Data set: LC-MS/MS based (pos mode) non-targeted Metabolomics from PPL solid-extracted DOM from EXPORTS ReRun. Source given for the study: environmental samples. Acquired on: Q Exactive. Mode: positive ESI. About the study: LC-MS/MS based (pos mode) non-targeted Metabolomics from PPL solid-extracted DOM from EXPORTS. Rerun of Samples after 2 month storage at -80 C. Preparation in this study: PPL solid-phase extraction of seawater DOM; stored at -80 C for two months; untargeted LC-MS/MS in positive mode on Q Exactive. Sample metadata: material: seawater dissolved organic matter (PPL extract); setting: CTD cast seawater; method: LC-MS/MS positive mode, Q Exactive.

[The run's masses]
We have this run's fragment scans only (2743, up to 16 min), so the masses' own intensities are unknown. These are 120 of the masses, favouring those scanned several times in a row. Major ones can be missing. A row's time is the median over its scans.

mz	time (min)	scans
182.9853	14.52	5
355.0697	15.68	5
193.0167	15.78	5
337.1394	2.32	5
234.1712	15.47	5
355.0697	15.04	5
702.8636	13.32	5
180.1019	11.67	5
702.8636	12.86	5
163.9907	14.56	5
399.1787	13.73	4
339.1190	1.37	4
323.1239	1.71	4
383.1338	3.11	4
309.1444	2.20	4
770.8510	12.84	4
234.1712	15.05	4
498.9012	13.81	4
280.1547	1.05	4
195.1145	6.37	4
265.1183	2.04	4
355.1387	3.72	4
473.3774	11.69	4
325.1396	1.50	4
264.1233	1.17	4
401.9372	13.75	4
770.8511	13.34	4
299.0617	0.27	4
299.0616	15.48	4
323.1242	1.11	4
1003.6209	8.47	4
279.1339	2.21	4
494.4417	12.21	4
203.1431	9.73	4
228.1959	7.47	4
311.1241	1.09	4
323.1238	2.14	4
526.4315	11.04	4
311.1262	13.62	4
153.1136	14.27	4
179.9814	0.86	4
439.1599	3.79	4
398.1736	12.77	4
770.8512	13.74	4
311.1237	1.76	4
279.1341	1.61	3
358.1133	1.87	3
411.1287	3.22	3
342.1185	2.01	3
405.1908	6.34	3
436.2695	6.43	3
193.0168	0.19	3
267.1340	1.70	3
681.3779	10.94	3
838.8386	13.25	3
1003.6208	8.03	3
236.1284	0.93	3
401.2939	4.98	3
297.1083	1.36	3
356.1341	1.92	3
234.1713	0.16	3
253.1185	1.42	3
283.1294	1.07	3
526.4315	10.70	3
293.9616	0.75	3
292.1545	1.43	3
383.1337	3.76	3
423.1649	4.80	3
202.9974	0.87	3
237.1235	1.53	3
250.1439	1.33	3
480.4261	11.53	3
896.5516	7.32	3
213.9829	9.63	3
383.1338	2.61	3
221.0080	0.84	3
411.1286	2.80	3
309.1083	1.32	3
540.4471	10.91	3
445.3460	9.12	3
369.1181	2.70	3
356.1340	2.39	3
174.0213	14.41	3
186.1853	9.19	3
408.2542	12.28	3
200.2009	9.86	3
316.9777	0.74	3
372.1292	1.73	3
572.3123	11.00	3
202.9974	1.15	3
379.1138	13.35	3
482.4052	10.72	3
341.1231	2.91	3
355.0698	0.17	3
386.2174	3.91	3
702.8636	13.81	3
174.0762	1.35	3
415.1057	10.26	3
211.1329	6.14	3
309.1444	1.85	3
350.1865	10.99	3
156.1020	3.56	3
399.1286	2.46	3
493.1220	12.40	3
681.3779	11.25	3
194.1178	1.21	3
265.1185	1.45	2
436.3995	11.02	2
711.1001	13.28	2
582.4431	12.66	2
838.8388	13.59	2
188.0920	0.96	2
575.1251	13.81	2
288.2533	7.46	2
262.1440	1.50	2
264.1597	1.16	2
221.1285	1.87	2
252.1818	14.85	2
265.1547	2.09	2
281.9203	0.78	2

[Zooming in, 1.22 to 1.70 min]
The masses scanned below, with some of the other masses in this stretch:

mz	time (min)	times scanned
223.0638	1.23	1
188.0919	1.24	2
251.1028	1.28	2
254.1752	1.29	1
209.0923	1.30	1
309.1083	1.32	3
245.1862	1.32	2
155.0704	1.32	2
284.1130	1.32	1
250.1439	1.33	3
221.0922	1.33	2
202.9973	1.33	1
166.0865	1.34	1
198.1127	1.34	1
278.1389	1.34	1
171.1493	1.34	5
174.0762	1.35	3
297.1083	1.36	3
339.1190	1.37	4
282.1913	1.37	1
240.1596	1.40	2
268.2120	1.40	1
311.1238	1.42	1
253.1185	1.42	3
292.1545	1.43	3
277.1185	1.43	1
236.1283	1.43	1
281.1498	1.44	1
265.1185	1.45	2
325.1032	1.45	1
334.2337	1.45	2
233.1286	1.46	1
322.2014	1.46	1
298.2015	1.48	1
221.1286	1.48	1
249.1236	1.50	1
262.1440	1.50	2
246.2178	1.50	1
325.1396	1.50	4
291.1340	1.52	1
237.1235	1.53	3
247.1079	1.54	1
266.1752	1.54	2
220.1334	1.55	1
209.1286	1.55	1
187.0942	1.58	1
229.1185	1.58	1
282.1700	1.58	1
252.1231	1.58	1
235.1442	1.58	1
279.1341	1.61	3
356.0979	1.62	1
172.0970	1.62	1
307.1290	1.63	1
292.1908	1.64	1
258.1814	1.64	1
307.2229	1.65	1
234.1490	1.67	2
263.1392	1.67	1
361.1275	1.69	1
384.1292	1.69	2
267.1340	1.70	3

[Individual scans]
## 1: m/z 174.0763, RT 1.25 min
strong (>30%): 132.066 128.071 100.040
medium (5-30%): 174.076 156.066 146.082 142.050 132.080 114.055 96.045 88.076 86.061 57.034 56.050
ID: Ion formula C7H12NO4+; adduct and structure open.
Peak formulas, by exact mass:
174.076: C7H12NO4+ (precursor)
156.066: C7H10NO3+ (H2O lost)
146.082: C6H12NO3+ (CO lost)
142.050: C6H8NO3+ (CH4O lost)
132.066: C5H10NO3+ (C2H2O lost)
128.071: C6H10NO2+ (CH2O2 lost)
114.055: C5H8NO2+ (C2H4O2 lost)
100.040: C4H6NO2+ (C3H6O2 lost)
96.045: C5H6NO+ (C2H6O3 lost)
88.076: C4H10NO+ (C3H2O3 lost)
86.061: C4H8NO+ (C3H4O3 lost)
57.034: C3H5O+ (C4H7NO3 lost)
56.050: C3H6N+ (C4H6O4 lost)

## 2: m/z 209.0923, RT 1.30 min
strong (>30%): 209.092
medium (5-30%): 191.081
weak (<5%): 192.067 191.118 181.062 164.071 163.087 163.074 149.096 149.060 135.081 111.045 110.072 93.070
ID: Ion formula C10H13N2O3+; adduct and structure open.
Peak formulas, by exact mass:
209.092: C10H13N2O3+ (precursor)
191.081: C10H11N2O2+ (H2O lost)
181.062: C8H9N2O3+ (C2H4 lost)
164.071: C9H10NO2+ (CH3NO lost)
163.087: C9H11N2O+ (CH2O2 lost)
149.060: C9H9O2+ (CH4N2O lost)
135.081: C9H11O+ (CH2N2O2 lost)
111.045: C6H7O2+ (C4H6N2O lost)
93.070: C7H9+ (C3H4N2O3 lost)
Candidates for C10H12N2O3 [M+H]+, with the chance of each:
Allobarbital, C=CCC1(CC=C)C(=O)NC(=O)NC1=O, p=36%
not listed, p=64%

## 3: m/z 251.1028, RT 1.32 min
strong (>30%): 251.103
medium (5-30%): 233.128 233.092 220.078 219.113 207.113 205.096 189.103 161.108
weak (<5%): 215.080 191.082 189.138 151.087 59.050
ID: Ion formula C12H15N2O4+; adduct and structure open.
Peak formulas, by exact mass:
251.103: C12H15N2O4+ (precursor)
233.092: C12H13N2O3+ (H2O lost)
207.113: C11H15N2O2+ (CO2 lost)
191.082: C10H11N2O2+ (C2H4O2 lost)
189.103: C11H13N2O+ (CH2O3 lost)
161.108: C10H13N2+ (C2H2O4 lost)
151.087: C8H11N2O+ (C4H4O3 lost)
59.050: C3H7O+ (C9H8N2O3 lost)

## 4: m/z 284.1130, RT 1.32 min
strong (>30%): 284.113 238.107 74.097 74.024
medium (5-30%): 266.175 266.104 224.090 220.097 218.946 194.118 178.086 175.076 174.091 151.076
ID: C13H18NO6+; most likely C13H17NO6 as [M+H]+. No structure assigned. Likely class: Carboxylic acids and derivatives.
Peak formulas, by exact mass:
284.113: C13H18NO6+ (precursor)
238.107: C12H16NO4+ (CH2O2 lost)
220.097: C12H14NO3+ (CH2O2 + H2O lost)
194.118: C11H16NO2+ (C2H2O4 lost)
178.086: C10H12NO2+ (C3H6O4 lost)
175.076: C11H11O2+ (C2H7NO4 lost)
174.091: C11H12NO+ (C2H6O5 lost)
151.076: C9H11O2+ (C4H7NO4 lost)
74.097: C4H12N+
74.024: C2H4NO2+
Candidates for C13H17NO6 [M+H]+, with the chance of each:
CC1(C)CC(=O)C(C=NC(CC(=O)O)C(=O)O)C(=O)C1, p=10%
CC(=CC=CC(=O)O)C1CNC(C(=O)O)C1CC(=O)O (in silico), p=9%
not listed, p=81%

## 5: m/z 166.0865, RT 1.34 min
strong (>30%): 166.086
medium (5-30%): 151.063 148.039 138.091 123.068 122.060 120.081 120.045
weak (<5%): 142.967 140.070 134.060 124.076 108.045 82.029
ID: Ion formula C9H12NO2+; adduct and structure open.
Peak formulas, by exact mass:
166.086: C9H12NO2+ (precursor)
151.063: C8H9NO2+•
140.070: C7H10NO2+ (C2H2 lost)
138.091: C8H12NO+ (CO lost)
134.060: C8H8NO+ (CH4O lost)
124.076: C7H10NO+ (C2H2O lost)
123.068: C7H9NO+•
122.060: C7H8NO+ (C2H4O lost)
120.081: C8H10N+ (CH2O2 lost)
120.045: C7H6NO+ (C2H6O lost)
108.045: C6H6NO+ (C3H6O lost)
82.029: C4H4NO+ (C5H8O lost)

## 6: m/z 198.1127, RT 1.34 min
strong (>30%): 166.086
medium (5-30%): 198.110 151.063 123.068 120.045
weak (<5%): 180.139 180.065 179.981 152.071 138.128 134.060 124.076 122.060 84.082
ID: C10H16NO3+; most likely C10H15NO3 as [M+H]+. No structure assigned.
Peak formulas, by exact mass:
166.086: C9H12NO2+ (CH4O lost)
151.063: C8H9NO2+•
122.060: C7H8NO+ (C3H8O2 lost)
120.045: C7H6NO+

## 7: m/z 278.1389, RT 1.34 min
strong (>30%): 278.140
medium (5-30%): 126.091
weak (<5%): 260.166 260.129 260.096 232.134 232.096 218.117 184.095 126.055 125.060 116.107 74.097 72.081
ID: Ion formula C15H20NO4+; adduct and structure open.
Peak formulas, by exact mass:
278.140: C15H20NO4+ (precursor)
260.129: C15H18NO3+ (H2O lost)
232.134: C14H18NO2+ (CH2O2 lost)
218.117: C13H16NO2+ (C2H4O2 lost)
126.091: C7H12NO+ (C8H8O3 lost)
126.055: C6H8NO2+ (C9H12O2 lost)
125.060: C7H9O2+ (C8H11NO2 lost)
116.107: C6H14NO+ (C9H6O3 lost)
74.097: C4H12N+
72.081: C4H10N+

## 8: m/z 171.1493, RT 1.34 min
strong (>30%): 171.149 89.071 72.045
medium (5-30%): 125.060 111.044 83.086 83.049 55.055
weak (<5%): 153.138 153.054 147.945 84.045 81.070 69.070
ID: C9H19N2O+; most likely C9H18N2O as [M+H]+. No structure assigned.
Peak formulas, by exact mass:
171.149: C9H19N2O+ (precursor)
89.071: C3H9N2O+ (C6H10 lost)
84.045: C4H6NO+ (C5H13N lost)
83.086: C6H11+ (C3H8N2O lost)
83.049: C5H7O+ (C4H12N2 lost)
72.045: C3H6NO+ (C6H13N lost)
55.055: C4H7+ (C5H12N2O lost)
Candidates for C9H18N2O [M+H]+, with the chance of each:
3-Cyclohexyl-1,1-dimethylurea, CN(C)C(=O)NC1CCCCC1, p=14%
not listed, p=86%

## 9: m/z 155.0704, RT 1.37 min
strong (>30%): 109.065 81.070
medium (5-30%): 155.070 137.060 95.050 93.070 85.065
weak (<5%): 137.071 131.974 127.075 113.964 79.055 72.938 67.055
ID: Ion formula C8H11O3+; adduct and structure open.
Peak formulas, by exact mass:
155.070: C8H11O3+ (precursor)
137.060: C8H9O2+ (H2O lost)
109.065: C7H9O+ (CH2O2 lost)
95.050: C6H7O+ (C2H4O2 lost)
93.070: C7H9+ (CH2O3 lost)
85.065: C5H9O+ (C3H2O2 lost)
81.070: C6H9+ (C2H2O3 lost)
79.055: C6H7+ (C2H4O3 lost)

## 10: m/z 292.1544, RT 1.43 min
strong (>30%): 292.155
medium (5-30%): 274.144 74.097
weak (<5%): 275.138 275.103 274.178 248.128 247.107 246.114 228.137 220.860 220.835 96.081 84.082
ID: Ion formula C16H22NO4+; adduct and structure open.
Peak formulas, by exact mass:
292.155: C16H22NO4+ (precursor)
274.144: C16H20NO3+ (H2O lost)
248.128: C14H18NO3+ (C2H4O lost)
96.081: C6H10N+ (C10H12O4 lost)
84.082: C5H10N+
74.097: C4H12N+

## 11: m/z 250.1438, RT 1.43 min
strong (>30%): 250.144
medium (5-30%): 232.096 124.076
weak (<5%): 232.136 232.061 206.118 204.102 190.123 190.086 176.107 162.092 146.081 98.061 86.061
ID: Ion formula C14H20NO3+; adduct and structure open.
Peak formulas, by exact mass:
250.144: C14H20NO3+ (precursor)
206.118: C12H16NO2+ (C2H4O lost)
204.102: C12H14NO2+ (C2H6O lost)
190.123: C12H16NO+ (C2H4O2 lost)
190.086: C11H12NO2+ (C3H8O lost)
176.107: C11H14NO+ (C3H6O2 lost)
162.092: C10H12NO+ (C4H8O2 lost)
146.081: C6H12NO3+ (C8H8 lost)
124.076: C7H10NO+ (C7H10O2 lost)
98.061: C5H8NO+ (C9H12O2 lost)
86.061: C4H8NO+ (C10H12O2 lost)

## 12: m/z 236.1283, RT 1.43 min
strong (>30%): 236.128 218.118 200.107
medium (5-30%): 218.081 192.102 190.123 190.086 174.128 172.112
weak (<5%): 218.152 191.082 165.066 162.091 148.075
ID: C13H18NO3+; most likely C13H17NO3 as [M+H]+. No structure assigned.
Peak formulas, by exact mass:
236.128: C13H18NO3+ (precursor)
218.118: C13H16NO2+ (H2O lost)
200.107: C13H14NO+ (2 H2O lost)
192.102: C11H14NO2+ (C2H4O lost)
190.123: C12H16NO+ (CH2O2 lost)
190.086: C11H12NO2+ (C2H6O lost)
174.128: C12H16N+ (CH2O3 lost)
172.112: C12H14N+ (CH2O2 + H2O lost)
162.091: C10H12NO+ (C3H6O2 lost)
148.075: C9H10NO+ (C4H8O2 lost)
Candidates for C13H17NO3 [M+H]+, with the chance of each:
Virosine B, O=C1C=C2CC3C(O)CC2(O1)C1CCCCN31, p=8%
O=C1C=C2CC(O)C3CC2(O1)C1CCCCN31, p=4%
not listed, p=88%

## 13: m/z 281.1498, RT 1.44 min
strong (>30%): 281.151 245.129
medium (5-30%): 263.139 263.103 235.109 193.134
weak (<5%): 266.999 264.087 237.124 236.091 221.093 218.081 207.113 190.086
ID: Ion formula C14H21N2O4+; adduct and structure open.
Peak formulas, by exact mass:
281.151: C14H21N2O4+ (precursor)
263.139: C14H19N2O3+ (H2O lost)
245.129: C14H17N2O2+ (2 H2O lost)
237.124: C12H17N2O3+ (C2H4O lost)
235.109: C12H15N2O3+ (C2H6O lost)
221.093: C11H13N2O3+ (C3H8O lost)
218.081: C12H12NO3+
207.113: C11H15N2O2+ (C3H6O2 lost)
193.134: C11H17N2O+ (C3H4O3 lost)
190.086: C11H12NO2+ (C3H9NO2 lost)

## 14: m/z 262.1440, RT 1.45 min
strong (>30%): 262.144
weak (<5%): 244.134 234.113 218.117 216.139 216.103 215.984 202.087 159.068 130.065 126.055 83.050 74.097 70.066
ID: Ion formula C15H20NO3+; adduct and structure open.
Peak formulas, by exact mass:
262.144: C15H20NO3+ (precursor)
244.134: C15H18NO2+ (H2O lost)
234.113: C13H16NO3+ (C2H4 lost)
218.117: C13H16NO2+ (C2H4O lost)
216.139: C14H18NO+ (CH2O2 lost)
216.103: C13H14NO2+ (C2H6O lost)
202.087: C12H12NO2+ (C3H8O lost)
159.068: C10H9NO+•
130.065: C9H8N+ (C6H12O3 lost)
126.055: C6H8NO2+ (C9H12O lost)
83.050: C5H7O+ (C10H13NO2 lost)
74.097: C4H12N+ (C11H8O3 lost)
70.066: C4H8N+ (C11H12O3 lost)

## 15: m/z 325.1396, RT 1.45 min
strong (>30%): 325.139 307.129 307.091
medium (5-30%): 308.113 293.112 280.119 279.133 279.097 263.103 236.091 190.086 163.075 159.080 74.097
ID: Ion formula C15H21N2O6+; adduct and structure open.
Peak formulas, by exact mass:
325.139: C15H21N2O6+ (precursor)
308.113: C15H18NO6+ (NH3 lost)
307.129: C15H19N2O5+ (H2O lost)
280.119: C14H18NO5+ (CH3NO lost)
263.103: C13H15N2O4+ (C2H6O2 lost)
190.086: C11H12NO2+ (C4H9NO4 lost)
163.075: C10H11O2+ (C5H10N2O4 lost)
159.080: C11H11O+ (C4H10N2O5 lost)
74.097: C4H12N+

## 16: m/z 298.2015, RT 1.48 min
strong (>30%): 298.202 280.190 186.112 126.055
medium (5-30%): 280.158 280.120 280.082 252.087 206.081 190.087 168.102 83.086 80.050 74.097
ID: Ion formula C16H28NO4+; adduct and structure open.
Peak formulas, by exact mass:
298.202: C16H28NO4+ (precursor)
186.112: C9H16NO3+ (C7H12O lost)
168.102: C9H14NO2+ (C7H14O2 lost)
126.055: C6H8NO2+ (C10H20O2 lost)
83.086: C6H11+
80.050: C5H6N+
74.097: C4H12N+

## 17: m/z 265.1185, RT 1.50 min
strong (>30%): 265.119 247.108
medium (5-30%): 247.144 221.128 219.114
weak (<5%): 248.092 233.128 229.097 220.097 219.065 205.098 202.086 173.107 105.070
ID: Ion formula C13H17N2O4+; adduct and structure open.
Peak formulas, by exact mass:
265.119: C13H17N2O4+ (precursor)
248.092: C13H14NO4+ (NH3 lost)
247.108: C13H15N2O3+ (H2O lost)
229.097: C13H13N2O2+ (2 H2O lost)
221.128: C12H17N2O2+ (CO2 lost)
220.097: C12H14NO3+ (CH3NO lost)
219.114: C12H15N2O2+ (CH2O2 lost)
219.065: C12H11O4+ (CH6N2 lost)
205.098: C11H13N2O2+ (C2H4O2 lost)
202.086: C12H12NO2+ (CH5NO2 lost)
173.107: C11H13N2+ (C2H4O4 lost)
105.070: C8H9+ (C5H8N2O4 lost)

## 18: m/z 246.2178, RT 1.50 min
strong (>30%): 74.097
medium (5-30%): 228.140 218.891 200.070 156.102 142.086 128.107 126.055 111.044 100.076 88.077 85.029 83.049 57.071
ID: Fragments with one fitting formula: 128.107 C7H14NO+, 100.076 C5H10NO+.

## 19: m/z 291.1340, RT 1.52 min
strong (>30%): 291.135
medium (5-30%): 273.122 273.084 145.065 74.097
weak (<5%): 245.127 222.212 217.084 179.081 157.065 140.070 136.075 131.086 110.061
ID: Best ion formula, uncertain: C15H19N2O4+.

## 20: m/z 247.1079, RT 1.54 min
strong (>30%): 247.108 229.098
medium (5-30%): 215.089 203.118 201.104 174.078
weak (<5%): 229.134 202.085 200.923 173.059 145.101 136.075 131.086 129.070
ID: Best ion formula, uncertain: C13H15N2O3+. This ion alone may not settle the call.
Peak formulas, by exact mass:
247.108: C13H15N2O3+ (precursor)
229.098: C13H13N2O2+ (H2O lost)
203.118: C12H15N2O+ (CO2 lost)
131.086: C10H11+ (C3H4N2O3 lost)
129.070: C10H9+ (C3H6N2O3 lost)

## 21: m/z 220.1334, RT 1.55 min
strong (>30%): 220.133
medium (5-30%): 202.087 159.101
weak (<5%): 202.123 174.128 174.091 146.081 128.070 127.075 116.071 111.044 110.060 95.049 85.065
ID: C13H18NO2+; most likely C13H17NO2 as [M+H]+. No structure assigned.
Peak formulas, by exact mass:
220.133: C13H18NO2+ (precursor)
202.123: C13H16NO+ (H2O lost)
174.128: C12H16N+ (CH2O2 lost)
174.091: C11H12NO+ (C2H6O lost)
128.070: C6H10NO2+ (C7H8 lost)
127.075: C7H11O2+ (C6H7N lost)
116.071: C5H10NO2+ (C8H8 lost)
111.044: C6H7O2+ (C7H11N lost)
110.060: C6H8NO+ (C7H10O lost)
95.049: C6H7O+ (C7H11NO lost)
85.065: C5H9O+ (C8H9NO lost)

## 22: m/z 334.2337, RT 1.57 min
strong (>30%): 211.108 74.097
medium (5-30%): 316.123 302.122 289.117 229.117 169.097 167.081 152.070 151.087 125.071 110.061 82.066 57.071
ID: Fragments with one fitting formula: 125.071 C6H9N2O+, 110.061 C6H8NO+, 82.066 C5H8N+, 74.097 C4H12N+. Formula candidates: C15H32N3O5+, score 0.20.

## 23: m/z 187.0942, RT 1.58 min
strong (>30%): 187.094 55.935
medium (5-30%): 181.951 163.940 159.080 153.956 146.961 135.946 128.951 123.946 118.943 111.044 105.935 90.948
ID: Ion formula C7H16NaO4+; adduct and structure open. This ion alone may not settle the call. Much of the strong signal is not assigned to this ion.

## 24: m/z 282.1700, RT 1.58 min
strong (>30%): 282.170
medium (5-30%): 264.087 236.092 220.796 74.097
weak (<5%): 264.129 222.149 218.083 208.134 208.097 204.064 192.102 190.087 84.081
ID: C15H24NO4+; most likely C15H23NO4 as [M+H]+. No structure assigned.

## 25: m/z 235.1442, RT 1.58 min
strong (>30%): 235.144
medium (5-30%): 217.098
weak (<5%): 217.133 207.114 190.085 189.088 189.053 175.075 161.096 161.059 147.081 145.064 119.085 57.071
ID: Best ion formula, uncertain: C13H19N2O2+.

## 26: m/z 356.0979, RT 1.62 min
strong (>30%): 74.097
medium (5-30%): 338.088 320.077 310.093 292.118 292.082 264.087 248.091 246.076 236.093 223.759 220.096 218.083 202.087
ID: Best ion formula, uncertain: C15H18NO9+.
Peak formulas, by exact mass:
338.088: C15H16NO8+ (H2O lost)
320.077: C15H14NO7+ (2 H2O lost)
310.093: C14H16NO7+ (CH2O2 lost)
292.082: C14H14NO6+ (CH2O2 + H2O lost)
264.087: C13H14NO5+ (C2H4O4 lost)
246.076: C13H12NO4+ (C2H6O5 lost)
236.093: C12H14NO4+ (C3H4O5 lost)
202.087: C12H12NO2+ (C3H6O7 lost)
74.097: C4H12N+

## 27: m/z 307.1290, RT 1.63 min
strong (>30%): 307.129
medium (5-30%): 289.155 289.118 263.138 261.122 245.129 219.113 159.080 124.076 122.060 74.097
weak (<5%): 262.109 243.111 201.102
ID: Best ion formula, uncertain: C15H19N2O5+.
Peak formulas, by exact mass:
307.129: C15H19N2O5+ (precursor)
289.118: C15H17N2O4+ (H2O lost)
262.109: C14H16NO4+ (CH3NO lost)
245.129: C14H17N2O2+ (CH2O3 lost)
243.111: C11H17NO5+•
219.113: C12H15N2O2+ (C3H4O3 lost)
201.102: C12H13N2O+ (C3H6O4 lost)
159.080: C11H11O+ (C4H8N2O4 lost)
124.076: C7H10NO+ (C8H9NO4 lost)
122.060: C7H8NO+ (C8H11NO4 lost)
74.097: C4H12N+

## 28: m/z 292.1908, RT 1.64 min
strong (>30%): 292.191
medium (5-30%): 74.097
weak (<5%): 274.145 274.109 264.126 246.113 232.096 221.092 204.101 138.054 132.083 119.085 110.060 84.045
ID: C17H26NO3+; most likely C17H25NO3 as [M+H]+. No structure assigned.

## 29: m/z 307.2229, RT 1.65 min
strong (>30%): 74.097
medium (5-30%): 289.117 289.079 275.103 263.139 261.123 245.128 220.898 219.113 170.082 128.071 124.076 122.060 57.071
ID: Fragments with one fitting formula: 74.097 C4H12N+.

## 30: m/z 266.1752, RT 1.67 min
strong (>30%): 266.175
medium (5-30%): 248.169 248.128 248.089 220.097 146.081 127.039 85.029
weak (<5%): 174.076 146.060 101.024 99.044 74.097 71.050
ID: C15H24NO3+; most likely C15H23NO3 as [M+H]+. No structure assigned. A better scan would help confirm this.
Peak formulas, by exact mass:
266.175: C15H24NO3+ (precursor)
146.081: C6H12NO3+ (C9H12 lost)
146.060: C9H8NO+
127.039: C6H7O3+ (C9H17N lost)
101.024: C4H5O3+ (C11H19N lost)
99.044: C5H7O2+ (C10H17NO lost)
85.029: C4H5O2+ (C11H19NO lost)
74.097: C4H12N+ (C11H12O3 lost)
71.050: C4H7O+ (C11H17NO2 lost)

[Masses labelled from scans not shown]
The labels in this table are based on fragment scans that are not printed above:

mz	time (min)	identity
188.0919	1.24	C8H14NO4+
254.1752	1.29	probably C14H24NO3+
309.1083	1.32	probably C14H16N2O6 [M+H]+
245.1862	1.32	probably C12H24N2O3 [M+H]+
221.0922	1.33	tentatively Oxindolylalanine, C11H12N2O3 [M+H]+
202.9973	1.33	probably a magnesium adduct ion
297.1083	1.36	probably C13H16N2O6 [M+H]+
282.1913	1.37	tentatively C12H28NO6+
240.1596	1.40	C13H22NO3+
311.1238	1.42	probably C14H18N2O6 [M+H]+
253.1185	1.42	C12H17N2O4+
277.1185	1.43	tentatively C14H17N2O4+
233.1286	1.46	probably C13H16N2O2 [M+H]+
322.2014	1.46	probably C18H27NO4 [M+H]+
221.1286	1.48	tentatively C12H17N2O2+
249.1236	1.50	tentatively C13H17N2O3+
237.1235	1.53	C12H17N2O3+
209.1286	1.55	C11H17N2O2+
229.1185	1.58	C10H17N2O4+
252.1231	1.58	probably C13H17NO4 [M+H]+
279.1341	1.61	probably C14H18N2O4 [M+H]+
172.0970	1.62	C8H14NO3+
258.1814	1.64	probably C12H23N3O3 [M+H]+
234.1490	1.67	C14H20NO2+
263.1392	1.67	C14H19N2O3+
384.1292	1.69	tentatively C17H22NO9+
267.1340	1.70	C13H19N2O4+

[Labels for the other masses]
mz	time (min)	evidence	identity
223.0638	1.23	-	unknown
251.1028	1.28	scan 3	C12H15N2O4+
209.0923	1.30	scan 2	C10H13N2O3+
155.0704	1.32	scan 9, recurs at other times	C8H11O3+ (perhaps background, or a peak's tail)
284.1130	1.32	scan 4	probably C13H17NO6 [M+H]+
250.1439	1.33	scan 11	C14H20NO3+
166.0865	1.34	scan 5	C9H12NO2+
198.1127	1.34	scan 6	probably C10H15NO3 [M+H]+
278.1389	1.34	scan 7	C15H20NO4+
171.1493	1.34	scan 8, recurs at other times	probably C9H18N2O [M+H]+ (perhaps background, or a peak's tail)
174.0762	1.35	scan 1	C7H12NO4+
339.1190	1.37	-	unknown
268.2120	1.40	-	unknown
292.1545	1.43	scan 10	C16H22NO4+
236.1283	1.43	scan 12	probably C13H17NO3 [M+H]+
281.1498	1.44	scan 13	C14H21N2O4+
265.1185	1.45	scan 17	C13H17N2O4+
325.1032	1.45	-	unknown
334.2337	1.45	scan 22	unknown
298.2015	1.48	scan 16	C16H28NO4+
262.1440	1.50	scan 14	C15H20NO3+
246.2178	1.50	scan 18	unknown
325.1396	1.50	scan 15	C15H21N2O6+
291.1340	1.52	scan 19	tentatively C15H19N2O4+
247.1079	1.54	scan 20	tentatively C13H15N2O3+
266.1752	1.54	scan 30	probably C15H23NO3 [M+H]+
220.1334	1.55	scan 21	probably C13H17NO2 [M+H]+
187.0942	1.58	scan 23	probably C7H16NaO4+ (the spectrum may be mixed)
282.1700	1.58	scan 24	probably C15H23NO4 [M+H]+
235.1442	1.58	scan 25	tentatively C13H19N2O2+
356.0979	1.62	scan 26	tentatively C15H18NO9+
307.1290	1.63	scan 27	tentatively C15H19N2O5+
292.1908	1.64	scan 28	probably C17H25NO3 [M+H]+
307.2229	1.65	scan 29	unknown
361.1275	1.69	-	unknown